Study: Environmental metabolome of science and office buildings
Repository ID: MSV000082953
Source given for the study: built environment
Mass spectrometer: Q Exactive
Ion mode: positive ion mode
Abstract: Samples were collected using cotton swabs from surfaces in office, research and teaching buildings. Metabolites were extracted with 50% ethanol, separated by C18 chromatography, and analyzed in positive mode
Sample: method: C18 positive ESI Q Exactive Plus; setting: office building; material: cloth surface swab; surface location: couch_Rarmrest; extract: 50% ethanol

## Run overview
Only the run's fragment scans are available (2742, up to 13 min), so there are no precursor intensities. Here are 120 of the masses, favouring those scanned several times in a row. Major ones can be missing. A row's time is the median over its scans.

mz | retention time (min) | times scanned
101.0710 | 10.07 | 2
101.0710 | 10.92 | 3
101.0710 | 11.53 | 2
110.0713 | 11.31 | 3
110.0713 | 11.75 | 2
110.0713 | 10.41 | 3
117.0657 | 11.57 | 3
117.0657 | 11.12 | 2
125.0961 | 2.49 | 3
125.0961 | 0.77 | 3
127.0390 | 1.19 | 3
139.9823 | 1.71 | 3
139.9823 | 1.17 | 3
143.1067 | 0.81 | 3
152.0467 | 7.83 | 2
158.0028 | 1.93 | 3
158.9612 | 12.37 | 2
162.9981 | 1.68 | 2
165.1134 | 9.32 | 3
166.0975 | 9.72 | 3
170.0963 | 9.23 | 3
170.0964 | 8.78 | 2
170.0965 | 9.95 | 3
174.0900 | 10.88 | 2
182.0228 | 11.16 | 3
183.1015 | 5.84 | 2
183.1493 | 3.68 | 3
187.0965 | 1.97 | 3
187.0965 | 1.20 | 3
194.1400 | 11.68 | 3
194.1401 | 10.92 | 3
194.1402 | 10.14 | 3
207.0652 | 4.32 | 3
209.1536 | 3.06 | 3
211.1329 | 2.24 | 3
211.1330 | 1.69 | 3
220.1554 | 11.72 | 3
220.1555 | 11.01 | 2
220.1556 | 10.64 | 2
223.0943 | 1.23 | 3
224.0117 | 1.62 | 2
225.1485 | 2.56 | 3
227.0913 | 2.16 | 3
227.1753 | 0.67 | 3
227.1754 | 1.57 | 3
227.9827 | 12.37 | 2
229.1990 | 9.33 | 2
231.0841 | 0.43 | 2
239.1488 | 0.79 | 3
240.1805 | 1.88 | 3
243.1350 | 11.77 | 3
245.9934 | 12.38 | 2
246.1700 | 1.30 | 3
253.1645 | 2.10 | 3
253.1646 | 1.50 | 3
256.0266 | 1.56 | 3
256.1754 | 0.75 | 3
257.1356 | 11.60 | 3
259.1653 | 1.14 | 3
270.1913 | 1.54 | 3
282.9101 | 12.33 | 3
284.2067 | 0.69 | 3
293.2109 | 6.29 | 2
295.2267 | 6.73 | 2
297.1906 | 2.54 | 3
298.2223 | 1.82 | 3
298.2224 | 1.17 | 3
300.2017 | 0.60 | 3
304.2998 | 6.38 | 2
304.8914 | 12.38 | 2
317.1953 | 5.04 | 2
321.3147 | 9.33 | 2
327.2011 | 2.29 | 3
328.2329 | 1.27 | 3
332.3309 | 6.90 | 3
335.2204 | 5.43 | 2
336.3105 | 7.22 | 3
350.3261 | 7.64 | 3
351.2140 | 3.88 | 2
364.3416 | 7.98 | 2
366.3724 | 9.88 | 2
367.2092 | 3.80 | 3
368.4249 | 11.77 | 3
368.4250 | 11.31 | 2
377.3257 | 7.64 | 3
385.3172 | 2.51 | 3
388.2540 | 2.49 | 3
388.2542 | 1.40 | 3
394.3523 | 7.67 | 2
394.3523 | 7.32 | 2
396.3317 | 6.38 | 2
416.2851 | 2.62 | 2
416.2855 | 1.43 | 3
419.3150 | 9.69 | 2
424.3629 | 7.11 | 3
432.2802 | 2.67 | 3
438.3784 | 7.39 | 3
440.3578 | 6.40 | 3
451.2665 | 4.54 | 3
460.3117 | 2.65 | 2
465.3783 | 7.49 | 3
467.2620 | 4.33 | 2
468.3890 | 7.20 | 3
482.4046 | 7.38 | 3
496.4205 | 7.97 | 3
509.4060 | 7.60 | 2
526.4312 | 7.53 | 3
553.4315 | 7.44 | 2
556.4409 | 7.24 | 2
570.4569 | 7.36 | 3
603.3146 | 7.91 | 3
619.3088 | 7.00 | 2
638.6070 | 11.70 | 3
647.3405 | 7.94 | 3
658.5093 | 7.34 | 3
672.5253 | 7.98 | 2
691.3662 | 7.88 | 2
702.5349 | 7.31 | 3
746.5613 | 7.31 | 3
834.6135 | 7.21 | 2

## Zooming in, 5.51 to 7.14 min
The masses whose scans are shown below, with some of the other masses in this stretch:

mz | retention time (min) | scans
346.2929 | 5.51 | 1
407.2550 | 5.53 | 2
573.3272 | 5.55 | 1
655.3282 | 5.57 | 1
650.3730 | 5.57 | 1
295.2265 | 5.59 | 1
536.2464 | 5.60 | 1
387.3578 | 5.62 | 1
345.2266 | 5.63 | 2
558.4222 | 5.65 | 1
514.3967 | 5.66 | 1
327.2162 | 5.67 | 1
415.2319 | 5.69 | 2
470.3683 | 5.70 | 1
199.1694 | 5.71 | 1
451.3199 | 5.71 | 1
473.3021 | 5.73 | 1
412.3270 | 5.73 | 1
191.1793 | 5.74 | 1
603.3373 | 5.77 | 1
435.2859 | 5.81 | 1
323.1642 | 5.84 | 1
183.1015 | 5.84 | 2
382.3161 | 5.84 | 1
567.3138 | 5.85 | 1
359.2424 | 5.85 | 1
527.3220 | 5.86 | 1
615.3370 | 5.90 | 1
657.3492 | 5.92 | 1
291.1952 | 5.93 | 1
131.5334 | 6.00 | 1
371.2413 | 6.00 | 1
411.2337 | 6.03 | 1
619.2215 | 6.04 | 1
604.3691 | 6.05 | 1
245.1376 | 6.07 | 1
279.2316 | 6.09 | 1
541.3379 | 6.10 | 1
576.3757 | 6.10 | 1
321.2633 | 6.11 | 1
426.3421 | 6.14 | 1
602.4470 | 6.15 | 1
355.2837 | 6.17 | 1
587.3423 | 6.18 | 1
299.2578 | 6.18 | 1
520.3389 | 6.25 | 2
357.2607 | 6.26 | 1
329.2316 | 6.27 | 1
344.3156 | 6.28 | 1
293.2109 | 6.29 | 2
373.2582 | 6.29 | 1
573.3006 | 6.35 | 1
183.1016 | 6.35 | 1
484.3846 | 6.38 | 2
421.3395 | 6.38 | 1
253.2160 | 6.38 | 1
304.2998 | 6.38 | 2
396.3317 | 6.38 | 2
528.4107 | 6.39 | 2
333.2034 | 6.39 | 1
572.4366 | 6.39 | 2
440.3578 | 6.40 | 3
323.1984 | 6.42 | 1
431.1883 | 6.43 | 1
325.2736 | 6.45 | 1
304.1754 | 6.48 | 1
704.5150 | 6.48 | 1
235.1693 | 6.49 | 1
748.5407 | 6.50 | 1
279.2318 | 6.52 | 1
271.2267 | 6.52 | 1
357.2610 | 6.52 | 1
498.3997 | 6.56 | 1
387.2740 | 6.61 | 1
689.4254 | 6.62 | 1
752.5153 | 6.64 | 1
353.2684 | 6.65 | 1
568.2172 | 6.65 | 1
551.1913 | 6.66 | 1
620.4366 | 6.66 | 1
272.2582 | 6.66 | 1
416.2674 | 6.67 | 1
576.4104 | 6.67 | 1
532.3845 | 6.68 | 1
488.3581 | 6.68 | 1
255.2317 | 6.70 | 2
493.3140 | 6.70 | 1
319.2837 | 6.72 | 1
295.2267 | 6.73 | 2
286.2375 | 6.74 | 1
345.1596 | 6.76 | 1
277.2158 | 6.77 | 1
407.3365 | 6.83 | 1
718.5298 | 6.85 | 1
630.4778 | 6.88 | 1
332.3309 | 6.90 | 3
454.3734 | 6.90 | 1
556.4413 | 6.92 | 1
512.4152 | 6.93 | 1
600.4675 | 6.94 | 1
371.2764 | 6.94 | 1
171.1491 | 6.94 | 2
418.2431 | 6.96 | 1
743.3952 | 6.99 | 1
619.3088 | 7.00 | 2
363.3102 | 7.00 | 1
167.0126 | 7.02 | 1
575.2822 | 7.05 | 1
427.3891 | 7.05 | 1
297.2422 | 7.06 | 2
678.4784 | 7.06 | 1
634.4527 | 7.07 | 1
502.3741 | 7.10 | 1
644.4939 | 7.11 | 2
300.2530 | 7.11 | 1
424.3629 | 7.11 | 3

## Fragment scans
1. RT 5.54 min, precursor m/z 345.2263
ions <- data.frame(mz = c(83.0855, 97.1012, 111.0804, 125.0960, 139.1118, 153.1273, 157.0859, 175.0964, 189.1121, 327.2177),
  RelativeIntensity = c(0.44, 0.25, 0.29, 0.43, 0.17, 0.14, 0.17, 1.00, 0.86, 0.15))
Likely formula C18H32O6 ([M+H]+, ion C18H33O6+). Confidence 0.97. Likely class: Fatty Acyls.
Peaks: 83.0855: C6H11+ | 97.1012: C7H13+ | 111.0804: C7H11O+ | 125.0960: C8H13O+ | 139.1118: C9H15O+ | 153.1273: C10H17O+ | 157.0859: C8H13O3+ | 175.0964: C8H15O4+ | 189.1121: C9H17O4+

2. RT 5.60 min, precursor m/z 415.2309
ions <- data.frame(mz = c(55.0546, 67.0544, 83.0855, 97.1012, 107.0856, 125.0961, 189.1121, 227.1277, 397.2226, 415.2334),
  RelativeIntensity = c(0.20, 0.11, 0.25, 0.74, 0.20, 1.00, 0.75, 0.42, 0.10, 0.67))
The ion is C21H35O8+. Confidence 0.94.
Peaks: 55.0546: C4H7+ | 67.0544: C5H7+ | 83.0855: C6H11+ | 97.1012: C7H13+ | 107.0856: C8H11+ | 125.0961: C8H13O+ | 189.1121: C9H17O4+ | 227.1277: C12H19O4+ | 397.2226: C21H33O7+ (loss of H2O) | 415.2334: precursor

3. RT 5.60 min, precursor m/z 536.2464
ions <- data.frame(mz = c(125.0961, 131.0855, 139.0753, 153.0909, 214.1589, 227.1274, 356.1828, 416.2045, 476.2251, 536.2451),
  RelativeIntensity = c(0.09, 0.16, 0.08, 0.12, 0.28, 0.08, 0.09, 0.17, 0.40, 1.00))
Mass differences fit C2H4O2 to 476.2251, C6H12O6 to 356.1828. Fragments with one fitting formula: 131.0855 C10H11+, 125.0961 C8H13O+. Ranked ion formulas (unconfirmed): C25H39NNaO10+ 0.30.

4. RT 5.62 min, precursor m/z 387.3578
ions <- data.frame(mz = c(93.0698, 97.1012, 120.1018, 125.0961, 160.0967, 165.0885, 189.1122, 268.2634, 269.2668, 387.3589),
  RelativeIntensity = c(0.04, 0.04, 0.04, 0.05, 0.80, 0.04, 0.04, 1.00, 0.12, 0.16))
[M]+ of C22H47N2O3; a weak lead is CCCCCCCCCCCCCC(=O)NCCC[N+](C)(C)CC(O)CO or something close to it. Confidence 0.67.
Peaks: 93.0698: C7H9+ | 97.1012: C7H13+ | 125.0961: C8H13O+ | 160.0967: C7H14NO3+ | 268.2634: C17H34NO+ | 387.3589: precursor

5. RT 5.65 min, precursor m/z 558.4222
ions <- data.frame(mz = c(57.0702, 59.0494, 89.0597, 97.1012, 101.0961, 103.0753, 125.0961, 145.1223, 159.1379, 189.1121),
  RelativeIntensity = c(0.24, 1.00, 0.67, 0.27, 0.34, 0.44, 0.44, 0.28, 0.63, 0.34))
Likely formula C27H56O10 ([M+NH4]+, ion C27H60NO10+). Confidence 0.92. Likely class: Organooxygen compounds.
Peaks: 57.0702: C4H9+ | 59.0494: C3H7O+ | 89.0597: C4H9O2+ | 97.1012: C7H13+ | 101.0961: C6H13O+ | 103.0753: C5H11O2+ | 125.0961: C8H13O+ | 145.1223: C8H17O2+ | 159.1379: C9H19O2+ | 189.1121: C9H17O4+

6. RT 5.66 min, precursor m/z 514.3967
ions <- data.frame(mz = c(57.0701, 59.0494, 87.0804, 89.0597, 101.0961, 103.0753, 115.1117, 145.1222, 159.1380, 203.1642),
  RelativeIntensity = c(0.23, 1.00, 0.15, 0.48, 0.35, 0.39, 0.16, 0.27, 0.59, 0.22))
Ion formula probably C25H56NO9+. Confidence 0.58.
Peaks: 57.0701: C4H9+ | 59.0494: C3H7O+ | 87.0804: C5H11O+ | 89.0597: C4H9O2+ | 101.0961: C6H13O+ | 103.0753: C5H11O2+ | 115.1117: C7H15O+ | 145.1222: C8H17O2+ | 159.1380: C9H19O2+ | 203.1642: C11H23O3+

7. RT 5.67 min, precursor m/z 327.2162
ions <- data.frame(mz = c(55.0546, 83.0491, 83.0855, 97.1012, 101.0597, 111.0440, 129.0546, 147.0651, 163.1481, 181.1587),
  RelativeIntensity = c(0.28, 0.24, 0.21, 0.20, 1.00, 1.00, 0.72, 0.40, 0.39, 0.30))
Appears at about the same time as scan 1, and the two masses fit one molecule, C18H32O6, as [M+H]+ there and [M+H-H2O]+ here. So this ion is probably C18H31O5+.
Peaks: 55.0546: C4H7+ | 83.0491: C5H7O+ | 83.0855: C6H11+ | 97.1012: C7H13+ | 101.0597: C5H9O2+ | 129.0546: C6H9O3+ | 147.0651: C6H11O4+ | 163.1481: C12H19+ | 181.1587: C12H21O+

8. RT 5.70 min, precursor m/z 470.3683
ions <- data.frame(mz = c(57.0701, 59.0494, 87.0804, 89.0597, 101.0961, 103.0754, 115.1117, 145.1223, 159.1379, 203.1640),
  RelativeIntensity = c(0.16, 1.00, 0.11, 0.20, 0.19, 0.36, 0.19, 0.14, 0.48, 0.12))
Likely formula C23H48O8 ([M+NH4]+, ion C23H52NO8+). Confidence 0.96. Likely class: Organooxygen compounds.
Peaks: 57.0701: C4H9+ | 59.0494: C3H7O+ | 87.0804: C5H11O+ | 89.0597: C4H9O2+ | 101.0961: C6H13O+ | 103.0754: C5H11O2+ | 115.1117: C7H15O+ | 145.1223: C8H17O2+ | 159.1379: C9H19O2+ | 203.1640: C11H23O3+
Ranked candidates for C23H48O8 [M+NH4]+: 8% CCCCOCCCOCCOCCOCCOCCOCCOCCOCCCC (in silico) | 4% CCCCCOCCOCCOCCOCCOCCOCCOCCOCCCC | 88% not listed

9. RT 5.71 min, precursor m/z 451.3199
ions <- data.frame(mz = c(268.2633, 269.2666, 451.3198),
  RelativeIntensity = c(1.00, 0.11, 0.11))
[M+H]+ of C22H46N2O5S; a weak lead is CCCCCCCCCCCCCC(=O)NCCC[N+](C)(C)CC(O)CS(=O)(=O)[O-] or something close to it. Confidence 0.67.
Peaks: 268.2633: C17H34NO+ | 451.3198: precursor

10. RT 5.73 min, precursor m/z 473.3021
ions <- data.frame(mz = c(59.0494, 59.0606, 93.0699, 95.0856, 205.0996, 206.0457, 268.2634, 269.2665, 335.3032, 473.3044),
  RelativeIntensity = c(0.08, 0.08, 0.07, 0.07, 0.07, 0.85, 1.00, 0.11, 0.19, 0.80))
Elutes with scan 9, and the two masses fit one molecule, C22H46N2O5S, as [M+H]+ there and [M+Na]+ here. The ion is then C22H46N2NaO5S+.
Peaks: 59.0494: C3H7O+ | 59.0606: C2H7N2+ | 93.0699: C7H9+ | 95.0856: C7H11+ | 268.2634: C17H34NO+ | 335.3032: C19H40N2NaO+ | 473.3044: precursor
Ranked candidates for C22H46N2O5S [M+Na]+: 38% CCCCCCCCCCCCCC(=O)NCCC[N+](C)(C)CC(O)CS(=O)(=O)[O-] | 62% not listed

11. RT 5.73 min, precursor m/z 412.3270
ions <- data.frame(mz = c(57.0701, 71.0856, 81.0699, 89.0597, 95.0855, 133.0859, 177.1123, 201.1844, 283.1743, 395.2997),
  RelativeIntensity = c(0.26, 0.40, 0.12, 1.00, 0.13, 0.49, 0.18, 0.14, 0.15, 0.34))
Likely formula C20H42O7 ([M+NH4]+, ion C20H46NO7+). Confidence 0.99.
Peaks: 57.0701: C4H9+ | 71.0856: C5H11+ | 81.0699: C6H9+ | 89.0597: C4H9O2+ | 95.0855: C7H11+ | 133.0859: C6H13O3+ | 177.1123: C8H17O4+ | 201.1844: C12H25O2+ | 283.1743: C12H27O7+ | 395.2997: C20H43O7+ (loss of NH3)
Ranked candidates for C20H42O7 [M+NH4]+: 38% CCCCCCCCOCCOCCOCCOCCOCCOCCO | 62% not listed

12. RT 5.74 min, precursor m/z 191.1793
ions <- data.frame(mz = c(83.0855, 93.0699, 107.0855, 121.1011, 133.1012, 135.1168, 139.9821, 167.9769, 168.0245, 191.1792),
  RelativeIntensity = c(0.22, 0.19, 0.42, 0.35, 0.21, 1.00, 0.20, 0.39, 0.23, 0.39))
The ion is C14H23+. Possibly formed in the source. Confidence 1.00.
Peaks: 83.0855: C6H11+ | 93.0699: C7H9+ (loss of C7H14) | 107.0855: C8H11+ (loss of C6H12) | 121.1011: C9H13+ (loss of C5H10) | 133.1012: C10H13+ (loss of C4H10) | 135.1168: C10H15+ (loss of C4H8) | 191.1792: precursor

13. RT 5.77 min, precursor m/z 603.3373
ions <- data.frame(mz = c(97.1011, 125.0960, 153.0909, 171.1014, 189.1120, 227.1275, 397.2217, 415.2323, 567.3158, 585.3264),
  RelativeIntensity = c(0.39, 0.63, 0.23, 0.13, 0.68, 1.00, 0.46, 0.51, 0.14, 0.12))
The ion is C30H51O12+. Confidence 0.97.
Peaks: 97.1011: C7H13+ | 125.0960: C8H13O+ | 153.0909: C9H13O2+ | 171.1014: C9H15O3+ | 189.1120: C9H17O4+ | 227.1275: C12H19O4+ | 397.2217: C21H33O7+ | 415.2323: C21H35O8+ | 567.3158: C30H47O10+ (loss of 2 H2O) | 585.3264: C30H49O11+ (loss of H2O)

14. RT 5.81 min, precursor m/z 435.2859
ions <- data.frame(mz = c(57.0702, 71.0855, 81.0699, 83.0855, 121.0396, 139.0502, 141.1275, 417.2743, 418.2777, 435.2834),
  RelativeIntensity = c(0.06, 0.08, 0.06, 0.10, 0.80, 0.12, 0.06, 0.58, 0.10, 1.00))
Precursor ion composition C24H39N2O5+; no structure assigned.
Peaks: 57.0702: C4H9+ | 71.0855: C5H11+ | 81.0699: C6H9+ | 83.0855: C6H11+ | 121.0396: C6H5N2O+ | 139.0502: C6H7N2O2+ | 141.1275: C9H17O+ | 417.2743: C24H37N2O4+ (loss of H2O) | 435.2834: precursor

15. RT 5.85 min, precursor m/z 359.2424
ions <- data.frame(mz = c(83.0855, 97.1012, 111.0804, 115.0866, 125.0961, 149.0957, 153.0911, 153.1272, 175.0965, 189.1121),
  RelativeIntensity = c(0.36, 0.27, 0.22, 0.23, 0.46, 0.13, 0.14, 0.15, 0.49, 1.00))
Likely formula C19H34O6 ([M+H]+, ion C19H35O6+). Confidence 0.97.
Peaks: 83.0855: C6H11+ | 97.1012: C7H13+ | 111.0804: C7H11O+ | 125.0961: C8H13O+ | 149.0957: C10H13O+ | 153.0911: C9H13O2+ | 153.1272: C10H17O+ | 175.0965: C8H15O4+ | 189.1121: C9H17O4+

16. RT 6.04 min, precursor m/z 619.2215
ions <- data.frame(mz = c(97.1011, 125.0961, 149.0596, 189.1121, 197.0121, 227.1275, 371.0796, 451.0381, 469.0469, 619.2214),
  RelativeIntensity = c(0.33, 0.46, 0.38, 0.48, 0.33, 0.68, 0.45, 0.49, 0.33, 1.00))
Fragments with one fitting formula: 125.0961 C8H13O+, 97.1011 C7H13+.

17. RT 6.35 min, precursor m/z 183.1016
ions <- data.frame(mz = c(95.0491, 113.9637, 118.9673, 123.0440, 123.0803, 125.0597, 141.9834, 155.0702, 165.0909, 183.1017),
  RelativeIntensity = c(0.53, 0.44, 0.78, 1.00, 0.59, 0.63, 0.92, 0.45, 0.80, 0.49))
Likely formula C10H14O3 ([M+H]+, ion C10H15O3+). Confidence 0.71.
Peaks: 95.0491: C6H7O+ (loss of C4H8O2) | 123.0440: C7H7O2+ (loss of C3H8O) | 123.0803: C8H11O+ (loss of C2H4O2) | 125.0597: C7H9O2+ (loss of C3H6O) | 155.0702: C8H11O3+ (loss of C2H4) | 165.0909: C10H13O2+ (loss of H2O) | 183.1017: precursor

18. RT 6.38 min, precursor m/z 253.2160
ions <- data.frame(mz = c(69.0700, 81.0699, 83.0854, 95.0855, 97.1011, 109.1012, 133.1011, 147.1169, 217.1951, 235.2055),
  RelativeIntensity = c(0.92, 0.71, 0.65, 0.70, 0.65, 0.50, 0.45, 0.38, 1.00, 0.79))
The ion is C16H29O2+. Confidence 1.00. Likely class: Fatty Acyls.
Peaks: 69.0700: C5H9+ | 81.0699: C6H9+ | 83.0854: C6H11+ | 95.0855: C7H11+ | 97.1011: C7H13+ | 109.1012: C8H13+ | 133.1011: C10H13+ | 217.1951: C16H25+ (loss of 2 H2O) | 235.2055: C16H27O+ (loss of H2O)

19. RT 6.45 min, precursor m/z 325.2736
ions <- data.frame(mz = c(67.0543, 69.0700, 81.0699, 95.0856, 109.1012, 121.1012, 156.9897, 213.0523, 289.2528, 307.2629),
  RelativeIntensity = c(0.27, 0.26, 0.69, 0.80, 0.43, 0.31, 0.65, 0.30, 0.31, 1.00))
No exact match. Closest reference: FA 16:1 ([M+H-H2O]+ 237.2213), shifted by +88.0524 (+C4H8O2). Ion formula C20H37O3+. The scaffold is a hypothesis.
Peaks: 67.0543: C5H7+ | 69.0700: C5H9+ | 81.0699: C6H9+ | 95.0856: C7H11+ | 109.1012: C8H13+ | 121.1012: C9H13+ | 307.2629: C20H35O2+ (loss of H2O)

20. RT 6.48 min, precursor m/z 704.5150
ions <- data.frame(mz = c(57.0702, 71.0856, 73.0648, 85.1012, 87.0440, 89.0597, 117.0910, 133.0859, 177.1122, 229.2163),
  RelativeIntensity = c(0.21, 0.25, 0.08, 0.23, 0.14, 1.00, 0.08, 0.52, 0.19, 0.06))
[M+NH4]+ of C34H70O13; a weak lead is CCCCCCCCCCOCCOCCOCCOCCOCCOCCOCCOCCOCCOCCOCCOCCO or something close to it. Confidence 0.52. Likely class: Organooxygen compounds.
Peaks: 57.0702: C4H9+ | 71.0856: C5H11+ | 73.0648: C4H9O+ | 85.1012: C6H13+ | 87.0440: C4H7O2+ | 89.0597: C4H9O2+ | 117.0910: C6H13O2+ | 133.0859: C6H13O3+ | 177.1122: C8H17O4+ | 229.2163: C14H29O2+

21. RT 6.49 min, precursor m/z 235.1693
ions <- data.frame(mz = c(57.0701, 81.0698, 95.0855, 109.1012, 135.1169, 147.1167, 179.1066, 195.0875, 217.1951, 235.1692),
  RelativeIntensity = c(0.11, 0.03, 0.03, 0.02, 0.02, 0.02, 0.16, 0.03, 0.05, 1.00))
Likely formula C15H22O2 ([M+H]+, ion C15H23O2+). Confidence 0.99.
Peaks: 57.0701: C4H9+ | 81.0698: C6H9+ | 95.0855: C7H11+ | 109.1012: C8H13+ | 135.1169: C10H15+ | 147.1167: C11H15+ (loss of C4H8O2) | 179.1066: C11H15O2+ (loss of C4H8) | 235.1692: precursor
Ranked candidates for C15H22O2 [M+H]+: 12% 3,5-Ditert-butyl-4-hydroxybenzaldehyde, CC(C)(C)c1cc(C=O)cc(C(C)(C)C)c1O | 12% 3,5-Di-tert-butylsalicylaldehyde, CC(C)(C)c1cc(C=O)c(O)c(C(C)(C)C)c1 | 4% 3,5-Di-tert-butylbenzoic acid, CC(C)(C)c1cc(C(=O)O)cc(C(C)(C)C)c1 | 72% not listed

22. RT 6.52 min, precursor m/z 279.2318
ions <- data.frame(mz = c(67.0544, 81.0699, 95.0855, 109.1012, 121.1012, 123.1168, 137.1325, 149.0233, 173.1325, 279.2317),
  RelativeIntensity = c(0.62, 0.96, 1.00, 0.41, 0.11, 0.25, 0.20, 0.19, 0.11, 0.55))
The ion is C18H31O2+. Confidence 1.00. Likely class: Fatty Acyls.
Peaks: 67.0544: C5H7+ | 81.0699: C6H9+ | 95.0855: C7H11+ | 109.1012: C8H13+ | 121.1012: C9H13+ | 123.1168: C9H15+ | 137.1325: C10H17+ | 279.2317: precursor

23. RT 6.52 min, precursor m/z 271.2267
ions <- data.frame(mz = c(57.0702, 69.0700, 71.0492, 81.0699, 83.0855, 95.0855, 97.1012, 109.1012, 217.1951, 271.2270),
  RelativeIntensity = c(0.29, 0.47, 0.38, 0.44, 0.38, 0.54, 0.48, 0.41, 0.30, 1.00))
The ion is C16H31O3+. Confidence 0.97.
Peaks: 57.0702: C4H9+ | 69.0700: C5H9+ | 71.0492: C4H7O+ | 81.0699: C6H9+ | 83.0855: C6H11+ | 95.0855: C7H11+ | 97.1012: C7H13+ | 109.1012: C8H13+ | 217.1951: C16H25+ (loss of 3 H2O) | 271.2270: precursor

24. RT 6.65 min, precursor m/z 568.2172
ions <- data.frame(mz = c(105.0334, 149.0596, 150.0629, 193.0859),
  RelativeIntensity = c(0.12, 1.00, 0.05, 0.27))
Likely formula C30H30O10 ([M+NH4]+, ion C30H34NO10+). Confidence 0.99.
Peaks: 105.0334: C7H5O+ | 149.0596: C9H9O2+ | 193.0859: C11H13O3+
Ranked candidates for C30H30O10 [M+NH4]+: 19% O=C(OCCOCCOC(=O)c1ccccc1C(=O)OCCOCCOC(=O)c1ccccc1)c1ccccc1 (in silico) | 81% not listed

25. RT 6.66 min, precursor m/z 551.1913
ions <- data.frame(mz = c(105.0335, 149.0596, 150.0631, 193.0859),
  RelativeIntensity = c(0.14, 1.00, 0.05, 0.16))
Appears at about the same time as scan 24, and the two masses fit one molecule, C30H30O10, as [M+NH4]+ there and [M+H]+ here. That would make the ion C30H31O10+.
Peaks: 105.0335: C7H5O+ | 149.0596: C9H9O2+ | 193.0859: C11H13O3+

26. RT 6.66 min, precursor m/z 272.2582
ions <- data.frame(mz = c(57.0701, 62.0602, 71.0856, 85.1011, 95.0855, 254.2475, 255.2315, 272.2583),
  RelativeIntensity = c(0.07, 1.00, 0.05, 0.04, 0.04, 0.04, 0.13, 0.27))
[M+H]+, C16H33NO2, CCCCCCCCCCCCCC(=O)NCCO, Myristoyl Ethanolamide [level 2] Lipid shorthand: NAE 14:0. Branching and double-bond position are not determined by this spectrum. Compound class: Organic nitrogen compounds / Organonitrogen compounds.
Peaks: 57.0701: C4H9+ | 62.0602: C2H8NO+ | 71.0856: C5H11+ | 85.1011: C6H13+ | 95.0855: C7H11+ | 254.2475: C16H32NO+ (loss of H2O) | 272.2583: precursor

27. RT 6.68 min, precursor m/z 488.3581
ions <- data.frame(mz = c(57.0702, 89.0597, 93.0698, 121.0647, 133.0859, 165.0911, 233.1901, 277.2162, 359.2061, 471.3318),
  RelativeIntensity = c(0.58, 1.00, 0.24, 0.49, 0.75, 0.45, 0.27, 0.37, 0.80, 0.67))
Likely CC(C)(C)CC(C)(C)c1ccc(OCCOCCOCCOCCOCCOCCO)cc1 (C26H46O7, [M+NH4]+). Confidence 0.76. Likely class: Benzene and substituted derivatives.
Peaks: 57.0702: C4H9+ from *C(C)(C)C | 93.0698: C7H9+ | 121.0647: C8H9O+ | 165.0911: C10H13O2+ | 233.1901: C16H25O+ from *CCOc1ccc(C(C)(C)CC(C)(C)C)cc1 | 359.2061: C18H31O7+ from *c1ccc(OCCOCCOCCOCCOCCOCCO)cc1 | 471.3318: C26H47O7+ (loss of NH3)
Ranked candidates for C26H46O7 [M+NH4]+: 76% CC(C)(C)CC(C)(C)c1ccc(OCCOCCOCCOCCOCCOCCO)cc1 | 24% not listed

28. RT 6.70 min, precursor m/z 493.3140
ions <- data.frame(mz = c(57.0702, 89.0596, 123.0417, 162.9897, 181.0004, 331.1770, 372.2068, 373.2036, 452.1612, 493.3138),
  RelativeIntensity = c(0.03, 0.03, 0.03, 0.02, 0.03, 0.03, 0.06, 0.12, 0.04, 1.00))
Appears at about the same time as scan 27, and the two masses fit one molecule, C26H46O7, as [M+NH4]+ there and [M+Na]+ here. So this ion is probably C26H46NaO7+.

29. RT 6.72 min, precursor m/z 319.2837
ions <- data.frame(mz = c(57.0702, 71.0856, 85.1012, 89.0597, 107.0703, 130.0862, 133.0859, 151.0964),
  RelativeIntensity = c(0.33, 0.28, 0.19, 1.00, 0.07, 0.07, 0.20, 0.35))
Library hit: Triethylene Glycol Monododecyl Ether; C18H38O4; [M+H]+; C(COCCOCCO)OCCCCCCCCCCCC. Chain, branch and double-bond positions are not determined.
Peaks: 57.0702: C4H9+ | 71.0856: C5H11+ | 85.1012: C6H13+ | 107.0703: C4H11O3+ | 151.0964: C6H15O4+

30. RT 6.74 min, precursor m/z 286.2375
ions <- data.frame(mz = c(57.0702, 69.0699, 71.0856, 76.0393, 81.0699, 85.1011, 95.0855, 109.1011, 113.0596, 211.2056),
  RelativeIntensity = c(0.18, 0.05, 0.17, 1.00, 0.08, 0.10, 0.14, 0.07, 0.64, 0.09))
Formula C16H31NO3, ion [M+H]+. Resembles Gly-C14:0 (C(C)CCCCCCCCCCCC(=O)NCC(=O)O) but not peak for peak; possibly an isomer. Chain, branch and double-bond positions are not determined.
Peaks: 57.0702: C4H9+ | 69.0699: C5H9+ | 71.0856: C5H11+ | 76.0393: C2H6NO2+ | 81.0699: C6H9+ | 85.1011: C6H13+ | 95.0855: C7H11+ | 109.1011: C8H13+

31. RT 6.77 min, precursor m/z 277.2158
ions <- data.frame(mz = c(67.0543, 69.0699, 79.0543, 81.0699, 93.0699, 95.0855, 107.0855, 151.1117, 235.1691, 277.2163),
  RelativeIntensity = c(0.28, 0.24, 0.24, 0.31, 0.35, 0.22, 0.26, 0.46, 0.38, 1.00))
The ion is C18H29O2+. Confidence 1.00.
Peaks: 67.0543: C5H7+ | 69.0699: C5H9+ | 79.0543: C6H7+ | 81.0699: C6H9+ | 93.0699: C7H9+ | 95.0855: C7H11+ | 107.0855: C8H11+ | 151.1117: C10H15O+ | 235.1691: C15H23O2+ (loss of C3H6) | 277.2163: precursor

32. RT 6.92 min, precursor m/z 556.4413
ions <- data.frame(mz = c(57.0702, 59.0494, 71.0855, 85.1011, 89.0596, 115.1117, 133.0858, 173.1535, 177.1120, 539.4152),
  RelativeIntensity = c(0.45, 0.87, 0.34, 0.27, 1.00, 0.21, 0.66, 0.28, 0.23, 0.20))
The ion is C28H62NO9+. Confidence 1.00. Likely class: Organooxygen compounds.
Peaks: 57.0702: C4H9+ | 59.0494: C3H7O+ | 71.0855: C5H11+ | 85.1011: C6H13+ | 89.0596: C4H9O2+ | 115.1117: C7H15O+ | 133.0858: C6H13O3+ | 173.1535: C10H21O2+ | 177.1120: C8H17O4+ | 539.4152: C28H59O9+ (loss of NH3)

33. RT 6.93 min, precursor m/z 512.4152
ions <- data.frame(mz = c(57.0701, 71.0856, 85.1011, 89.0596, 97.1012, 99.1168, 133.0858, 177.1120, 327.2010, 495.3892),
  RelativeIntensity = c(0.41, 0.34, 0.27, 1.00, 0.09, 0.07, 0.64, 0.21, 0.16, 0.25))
The ion is C26H58NO8+. Confidence 1.00. Likely class: Organooxygen compounds.
Peaks: 57.0701: C4H9+ | 71.0856: C5H11+ | 85.1011: C6H13+ | 89.0596: C4H9O2+ | 97.1012: C7H13+ | 99.1168: C7H15+ | 133.0858: C6H13O3+ | 177.1120: C8H17O4+ | 327.2010: C14H31O8+ | 495.3892: C26H55O8+ (loss of NH3)

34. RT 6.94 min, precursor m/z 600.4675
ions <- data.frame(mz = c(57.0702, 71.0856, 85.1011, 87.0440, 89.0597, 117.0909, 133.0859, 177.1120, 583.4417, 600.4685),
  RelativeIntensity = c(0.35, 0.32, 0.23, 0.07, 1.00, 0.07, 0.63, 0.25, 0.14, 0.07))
The ion is C30H66NO10+. Confidence 1.00. Likely class: Organooxygen compounds.
Peaks: 57.0702: C4H9+ | 71.0856: C5H11+ | 85.1011: C6H13+ | 87.0440: C4H7O2+ | 89.0597: C4H9O2+ | 117.0909: C6H13O2+ | 133.0859: C6H13O3+ | 177.1120: C8H17O4+ | 583.4417: C30H63O10+ (loss of NH3) | 600.4685: precursor

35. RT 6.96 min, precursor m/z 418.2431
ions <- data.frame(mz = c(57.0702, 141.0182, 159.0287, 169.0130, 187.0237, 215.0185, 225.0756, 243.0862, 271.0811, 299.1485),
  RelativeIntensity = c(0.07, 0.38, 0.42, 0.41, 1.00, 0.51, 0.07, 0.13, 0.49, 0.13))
Likely formula C20H32O8 ([M+NH4]+, ion C20H36NO8+). Confidence 0.98. Likely class: Carboxylic acids and derivatives.
Peaks: 57.0702: C4H9+ | 141.0182: C6H5O4+ | 159.0287: C6H7O5+ | 169.0130: C7H5O5+ | 187.0237: C7H7O6+ | 215.0185: C8H7O7+ | 225.0756: C11H13O5+ | 243.0862: C11H15O6+ | 299.1485: C15H23O6+

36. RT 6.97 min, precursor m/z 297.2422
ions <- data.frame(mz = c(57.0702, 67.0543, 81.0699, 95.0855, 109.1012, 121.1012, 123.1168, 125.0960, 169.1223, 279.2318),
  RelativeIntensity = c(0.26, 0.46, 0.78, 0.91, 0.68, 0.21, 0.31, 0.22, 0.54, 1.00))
The ion is C18H33O3+. Confidence 1.00.
Peaks: 57.0702: C4H9+ | 67.0543: C5H7+ | 81.0699: C6H9+ | 95.0855: C7H11+ | 109.1012: C8H13+ | 121.1012: C9H13+ | 123.1168: C9H15+ | 125.0960: C8H13O+ | 169.1223: C10H17O2+ | 279.2318: C18H31O2+ (loss of H2O)

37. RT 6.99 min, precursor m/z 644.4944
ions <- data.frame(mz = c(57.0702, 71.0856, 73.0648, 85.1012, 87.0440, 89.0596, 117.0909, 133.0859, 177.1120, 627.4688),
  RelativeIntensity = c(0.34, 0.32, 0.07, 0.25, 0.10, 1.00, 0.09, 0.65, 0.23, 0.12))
The ion is C32H70NO11+. Confidence 1.00.
Peaks: 57.0702: C4H9+ | 71.0856: C5H11+ | 73.0648: C4H9O+ | 85.1012: C6H13+ | 87.0440: C4H7O2+ | 89.0596: C4H9O2+ | 117.0909: C6H13O2+ | 133.0859: C6H13O3+ | 177.1120: C8H17O4+ | 627.4688: C32H67O11+ (loss of NH3)

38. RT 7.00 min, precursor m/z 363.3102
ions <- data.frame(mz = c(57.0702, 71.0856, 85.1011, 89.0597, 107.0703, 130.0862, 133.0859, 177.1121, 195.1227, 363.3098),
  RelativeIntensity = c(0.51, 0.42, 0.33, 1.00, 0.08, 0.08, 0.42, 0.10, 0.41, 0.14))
[M+H]+, C20H42O5, CCCCCCCCCCCCOCCOCCOCCOCCO, 3,6,9,12-Tetraoxatetracosan-1-ol [level 2] The spectrum does not place double bonds or branches.
Peaks: 57.0702: C4H9+ | 71.0856: C5H11+ | 85.1011: C6H13+ | 107.0703: C4H11O3+ | 195.1227: C8H19O5+ | 363.3098: precursor

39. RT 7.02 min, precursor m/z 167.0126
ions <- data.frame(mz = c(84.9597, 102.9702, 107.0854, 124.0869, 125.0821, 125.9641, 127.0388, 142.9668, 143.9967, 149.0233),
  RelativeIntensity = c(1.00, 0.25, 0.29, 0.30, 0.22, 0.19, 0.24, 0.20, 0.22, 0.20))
Reads as calcium adduct ion (CaC5H7N2O2+). A better scan would help confirm this. Confidence 0.87.

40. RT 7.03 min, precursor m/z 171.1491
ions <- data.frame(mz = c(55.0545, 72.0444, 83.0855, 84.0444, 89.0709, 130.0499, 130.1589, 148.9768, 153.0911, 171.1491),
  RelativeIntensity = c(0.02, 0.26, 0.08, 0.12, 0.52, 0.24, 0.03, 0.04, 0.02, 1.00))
Likely formula C9H18N2O ([M+H]+, ion C9H19N2O+). Confidence 0.92.
Peaks: 55.0545: C4H7+ | 72.0444: C3H6NO+ (loss of C6H13N) | 83.0855: C6H11+ (loss of C3H8N2O) | 84.0444: C4H6NO+ (loss of C5H13N) | 89.0709: C3H9N2O+ (loss of C6H10) | 171.1491: precursor
Ranked candidates for C9H18N2O [M+H]+: 14% 3-Cyclohexyl-1,1-dimethylurea, CN(C)C(=O)NC1CCCCC1 | 86% not listed

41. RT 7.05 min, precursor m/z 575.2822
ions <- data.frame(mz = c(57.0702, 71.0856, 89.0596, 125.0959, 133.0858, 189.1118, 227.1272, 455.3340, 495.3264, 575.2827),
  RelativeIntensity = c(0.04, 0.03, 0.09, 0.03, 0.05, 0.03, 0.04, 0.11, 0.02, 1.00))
Mass differences fit SO3 to 495.3264. Fragments with one fitting formula: 133.0858 C6H13O3+, 125.0959 C8H13O+, 89.0596 C4H9O2+, 71.0856 C5H11+, 57.0702 C4H9+. Commonly read as 133.0858 (polyethylene glycol unit), 89.0596 (polyethylene glycol unit), though other structures fit.

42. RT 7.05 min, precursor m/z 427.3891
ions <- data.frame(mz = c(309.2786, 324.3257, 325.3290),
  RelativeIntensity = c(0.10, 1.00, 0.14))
[M+H]+ of C25H50N2O3; a weak lead is carboxymethyl-dimethyl-[3-(octadecanoylamino)propyl]azanium, CCCCCCCCCCCCCCCCCC(=O)NCCC[N+](C)(C)CC(=O)[O-] or something close to it. Confidence 0.68.
Peaks: 309.2786: C20H37O2+ | 324.3257: C21H42NO+

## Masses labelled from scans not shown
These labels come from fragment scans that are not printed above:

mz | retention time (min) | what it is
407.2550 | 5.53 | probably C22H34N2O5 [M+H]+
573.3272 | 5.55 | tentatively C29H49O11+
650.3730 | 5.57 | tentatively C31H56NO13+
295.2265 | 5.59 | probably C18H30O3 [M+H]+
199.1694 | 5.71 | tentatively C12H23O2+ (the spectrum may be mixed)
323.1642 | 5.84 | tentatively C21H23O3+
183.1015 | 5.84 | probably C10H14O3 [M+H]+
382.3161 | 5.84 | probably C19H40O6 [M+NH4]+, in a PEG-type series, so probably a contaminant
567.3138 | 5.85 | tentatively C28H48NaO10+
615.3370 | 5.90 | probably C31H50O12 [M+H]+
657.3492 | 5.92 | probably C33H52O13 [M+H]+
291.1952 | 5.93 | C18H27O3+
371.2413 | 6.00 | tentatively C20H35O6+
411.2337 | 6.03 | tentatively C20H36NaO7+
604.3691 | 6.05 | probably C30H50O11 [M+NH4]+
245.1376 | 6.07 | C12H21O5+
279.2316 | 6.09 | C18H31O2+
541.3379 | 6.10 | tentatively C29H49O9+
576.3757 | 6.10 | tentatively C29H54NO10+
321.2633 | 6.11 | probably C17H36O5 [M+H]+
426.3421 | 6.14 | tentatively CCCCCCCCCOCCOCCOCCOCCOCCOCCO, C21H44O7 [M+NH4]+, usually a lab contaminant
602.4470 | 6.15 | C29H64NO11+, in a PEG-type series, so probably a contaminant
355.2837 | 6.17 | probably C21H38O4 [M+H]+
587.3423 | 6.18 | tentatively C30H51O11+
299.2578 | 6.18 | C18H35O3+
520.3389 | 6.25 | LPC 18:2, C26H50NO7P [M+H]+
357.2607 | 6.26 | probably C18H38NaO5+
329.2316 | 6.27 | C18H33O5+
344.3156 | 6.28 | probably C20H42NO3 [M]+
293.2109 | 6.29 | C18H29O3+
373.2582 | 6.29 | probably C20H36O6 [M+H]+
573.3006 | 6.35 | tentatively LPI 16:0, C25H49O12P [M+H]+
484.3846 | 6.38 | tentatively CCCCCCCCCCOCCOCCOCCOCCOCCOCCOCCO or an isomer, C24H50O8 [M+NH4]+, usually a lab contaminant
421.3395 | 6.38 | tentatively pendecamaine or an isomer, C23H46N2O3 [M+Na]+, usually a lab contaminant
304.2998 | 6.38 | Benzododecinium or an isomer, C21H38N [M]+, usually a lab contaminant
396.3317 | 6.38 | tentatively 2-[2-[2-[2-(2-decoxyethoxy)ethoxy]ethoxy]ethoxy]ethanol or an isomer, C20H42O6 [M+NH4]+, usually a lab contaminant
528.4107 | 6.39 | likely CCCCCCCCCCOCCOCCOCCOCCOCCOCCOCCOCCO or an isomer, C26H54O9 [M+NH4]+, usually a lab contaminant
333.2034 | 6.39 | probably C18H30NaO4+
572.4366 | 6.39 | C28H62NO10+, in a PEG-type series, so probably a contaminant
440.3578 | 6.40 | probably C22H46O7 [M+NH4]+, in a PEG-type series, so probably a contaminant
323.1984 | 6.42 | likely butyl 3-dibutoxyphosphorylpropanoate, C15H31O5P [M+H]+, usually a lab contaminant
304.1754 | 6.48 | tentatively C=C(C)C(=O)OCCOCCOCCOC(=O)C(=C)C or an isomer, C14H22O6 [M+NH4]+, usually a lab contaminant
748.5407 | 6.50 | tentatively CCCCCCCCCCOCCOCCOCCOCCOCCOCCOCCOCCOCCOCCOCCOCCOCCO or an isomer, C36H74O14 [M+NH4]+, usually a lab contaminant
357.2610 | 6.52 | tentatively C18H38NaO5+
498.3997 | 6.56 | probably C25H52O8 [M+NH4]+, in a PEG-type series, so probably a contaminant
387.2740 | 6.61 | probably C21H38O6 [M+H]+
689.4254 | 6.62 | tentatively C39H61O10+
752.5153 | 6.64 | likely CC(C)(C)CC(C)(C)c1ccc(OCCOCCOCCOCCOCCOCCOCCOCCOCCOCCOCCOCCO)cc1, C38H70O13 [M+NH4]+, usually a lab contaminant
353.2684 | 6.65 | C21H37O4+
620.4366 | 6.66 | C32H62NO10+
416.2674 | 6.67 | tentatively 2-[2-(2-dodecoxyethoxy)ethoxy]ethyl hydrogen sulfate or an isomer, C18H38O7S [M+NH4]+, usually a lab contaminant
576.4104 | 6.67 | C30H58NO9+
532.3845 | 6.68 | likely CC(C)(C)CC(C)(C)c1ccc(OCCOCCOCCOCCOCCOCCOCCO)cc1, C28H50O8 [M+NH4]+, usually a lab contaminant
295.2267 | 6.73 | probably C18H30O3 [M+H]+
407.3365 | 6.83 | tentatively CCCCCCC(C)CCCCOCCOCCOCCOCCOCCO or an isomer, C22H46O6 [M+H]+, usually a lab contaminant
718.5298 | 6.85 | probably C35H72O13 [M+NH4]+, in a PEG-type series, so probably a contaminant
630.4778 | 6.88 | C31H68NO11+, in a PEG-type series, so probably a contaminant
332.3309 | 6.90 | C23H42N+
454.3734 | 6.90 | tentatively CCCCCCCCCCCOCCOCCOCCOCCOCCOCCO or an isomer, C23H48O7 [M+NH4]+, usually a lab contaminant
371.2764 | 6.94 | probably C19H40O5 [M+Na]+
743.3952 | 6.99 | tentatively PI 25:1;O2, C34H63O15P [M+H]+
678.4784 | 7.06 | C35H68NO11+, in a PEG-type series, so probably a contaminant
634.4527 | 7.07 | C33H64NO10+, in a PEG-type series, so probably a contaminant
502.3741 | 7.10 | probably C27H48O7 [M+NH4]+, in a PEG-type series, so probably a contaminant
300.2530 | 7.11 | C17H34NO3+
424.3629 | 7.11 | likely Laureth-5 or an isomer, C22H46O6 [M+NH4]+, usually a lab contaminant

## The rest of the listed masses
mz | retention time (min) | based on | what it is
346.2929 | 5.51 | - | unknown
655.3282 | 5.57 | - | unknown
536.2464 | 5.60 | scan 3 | unknown
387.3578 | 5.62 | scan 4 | tentatively CCCCCCCCCCCCCC(=O)NCCC[N+](C)(C)CC(O)CO or an isomer, C22H47N2O3 [M]+, usually a lab contaminant
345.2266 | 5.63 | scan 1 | probably C18H32O6 [M+H]+
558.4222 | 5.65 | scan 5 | probably C27H56O10 [M+NH4]+
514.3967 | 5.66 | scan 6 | tentatively C25H56NO9+
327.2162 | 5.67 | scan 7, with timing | probably [M+H-H2O]+ of the molecule that gives 345.2266 (C18H32O6)
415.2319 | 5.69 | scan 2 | C21H35O8+
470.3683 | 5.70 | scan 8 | probably C23H48O8 [M+NH4]+, in a PEG-type series, so probably a contaminant
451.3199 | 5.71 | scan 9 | tentatively CCCCCCCCCCCCCC(=O)NCCC[N+](C)(C)CC(O)CS(=O)(=O)[O-] or an isomer, C22H46N2O5S [M+H]+, usually a lab contaminant
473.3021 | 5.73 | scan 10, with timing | probably [M+Na]+ of the molecule that gives 451.3199 (C22H46N2O5S), usually a lab contaminant
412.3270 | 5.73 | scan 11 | probably C20H42O7 [M+NH4]+, in a PEG-type series, so probably a contaminant
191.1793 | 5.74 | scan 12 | C14H23+
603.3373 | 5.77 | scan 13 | C30H51O12+
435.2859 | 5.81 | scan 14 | C24H39N2O5+
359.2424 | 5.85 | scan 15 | probably C19H34O6 [M+H]+
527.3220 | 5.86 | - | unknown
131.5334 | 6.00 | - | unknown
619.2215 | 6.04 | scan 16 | unknown
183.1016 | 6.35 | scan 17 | probably C10H14O3 [M+H]+
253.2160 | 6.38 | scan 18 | C16H29O2+
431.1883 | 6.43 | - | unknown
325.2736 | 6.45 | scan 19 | C20H37O3+
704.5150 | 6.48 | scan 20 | tentatively CCCCCCCCCCOCCOCCOCCOCCOCCOCCOCCOCCOCCOCCOCCOCCO or an isomer, C34H70O13 [M+NH4]+, usually a lab contaminant
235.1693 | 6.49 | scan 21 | probably C15H22O2 [M+H]+
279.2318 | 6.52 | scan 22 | C18H31O2+
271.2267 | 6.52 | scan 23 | C16H31O3+
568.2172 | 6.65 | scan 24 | probably C30H30O10 [M+NH4]+
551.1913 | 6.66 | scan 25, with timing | probably [M+H]+ of the molecule that gives 568.2172 (C30H30O10)
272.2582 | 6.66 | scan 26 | putatively Myristoyl Ethanolamide or an isomer, C16H33NO2 [M+H]+
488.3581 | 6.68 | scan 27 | likely CC(C)(C)CC(C)(C)c1ccc(OCCOCCOCCOCCOCCOCCO)cc1, C26H46O7 [M+NH4]+, usually a lab contaminant
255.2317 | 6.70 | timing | probably [M+H-NH3]+ of the molecule that gives 272.2582 (putatively Myristoyl Ethanolamide or an isomer)
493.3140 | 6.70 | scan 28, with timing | probably [M+Na]+ of the molecule that gives 488.3581 (C26H46O7), usually a lab contaminant
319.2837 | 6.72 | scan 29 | putatively Triethylene Glycol Monododecyl Ether or an isomer, C18H38O4 [M+H]+, usually a lab contaminant
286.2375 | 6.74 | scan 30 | tentatively Gly-C14:0 or an isomer, C16H31NO3 [M+H]+
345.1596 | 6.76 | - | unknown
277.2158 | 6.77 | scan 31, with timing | probably [M+H-H2O]+ of the molecule that gives 295.2267 (C18H30O3)
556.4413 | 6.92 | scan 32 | C28H62NO9+, in a PEG-type series, so probably a contaminant
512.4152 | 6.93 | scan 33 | C26H58NO8+, in a PEG-type series, so probably a contaminant
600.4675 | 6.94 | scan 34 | C30H66NO10+, in a PEG-type series, so probably a contaminant
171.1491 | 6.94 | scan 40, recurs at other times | probably C9H18N2O [M+H]+ (perhaps background, or a peak's tail)
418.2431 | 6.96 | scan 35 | probably C20H32O8 [M+NH4]+
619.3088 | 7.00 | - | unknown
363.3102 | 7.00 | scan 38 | putatively 3,6,9,12-Tetraoxatetracosan-1-ol or an isomer, C20H42O5 [M+H]+, usually a lab contaminant
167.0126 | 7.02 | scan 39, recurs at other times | probably a calcium adduct ion (perhaps background, or a peak's tail)
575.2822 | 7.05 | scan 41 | unknown
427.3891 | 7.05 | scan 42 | tentatively carboxymethyl-dimethyl-[3-(octadecanoylamino)propyl]azanium or an isomer, C25H50N2O3 [M+H]+, usually a lab contaminant
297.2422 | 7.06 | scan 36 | C18H33O3+
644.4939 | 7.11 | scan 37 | C32H70NO11+, in a PEG-type series, so probably a contaminant

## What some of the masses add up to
- At 5.63 min, 2 masses probably come from one molecule, C18H32O6: 345.2266 [M+H]+ and 327.2162 [M+H-H2O]+.
- At 5.71 min, 2 masses probably come from one molecule, tentatively CCCCCCCCCCCCCC(=O)NCCC[N+](C)(C)CC(O)CS(=O)(=O)[O-] or an isomer (C22H46N2O5S), usually a lab contaminant: 451.3199 [M+H]+ and 473.3021 [M+Na]+.
- At 6.65 min, 2 masses probably come from one molecule, C30H30O10: 568.2172 [M+NH4]+ and 551.1913 [M+H]+.
- At 6.66 min, 2 masses probably come from one molecule, putatively Myristoyl Ethanolamide or an isomer (C16H33NO2): 272.2582 [M+H]+ and 255.2317 [M+H-NH3]+.
- At 6.68 min, 2 masses probably come from one molecule, likely CC(C)(C)CC(C)(C)c1ccc(OCCOCCOCCOCCOCCOCCO)cc1 (C26H46O7), usually a lab contaminant: 488.3581 [M+NH4]+ and 493.3140 [M+Na]+.
- At 6.73 min, 2 masses probably come from one molecule, C18H30O3: 295.2267 [M+H]+ and 277.2158 [M+H-H2O]+.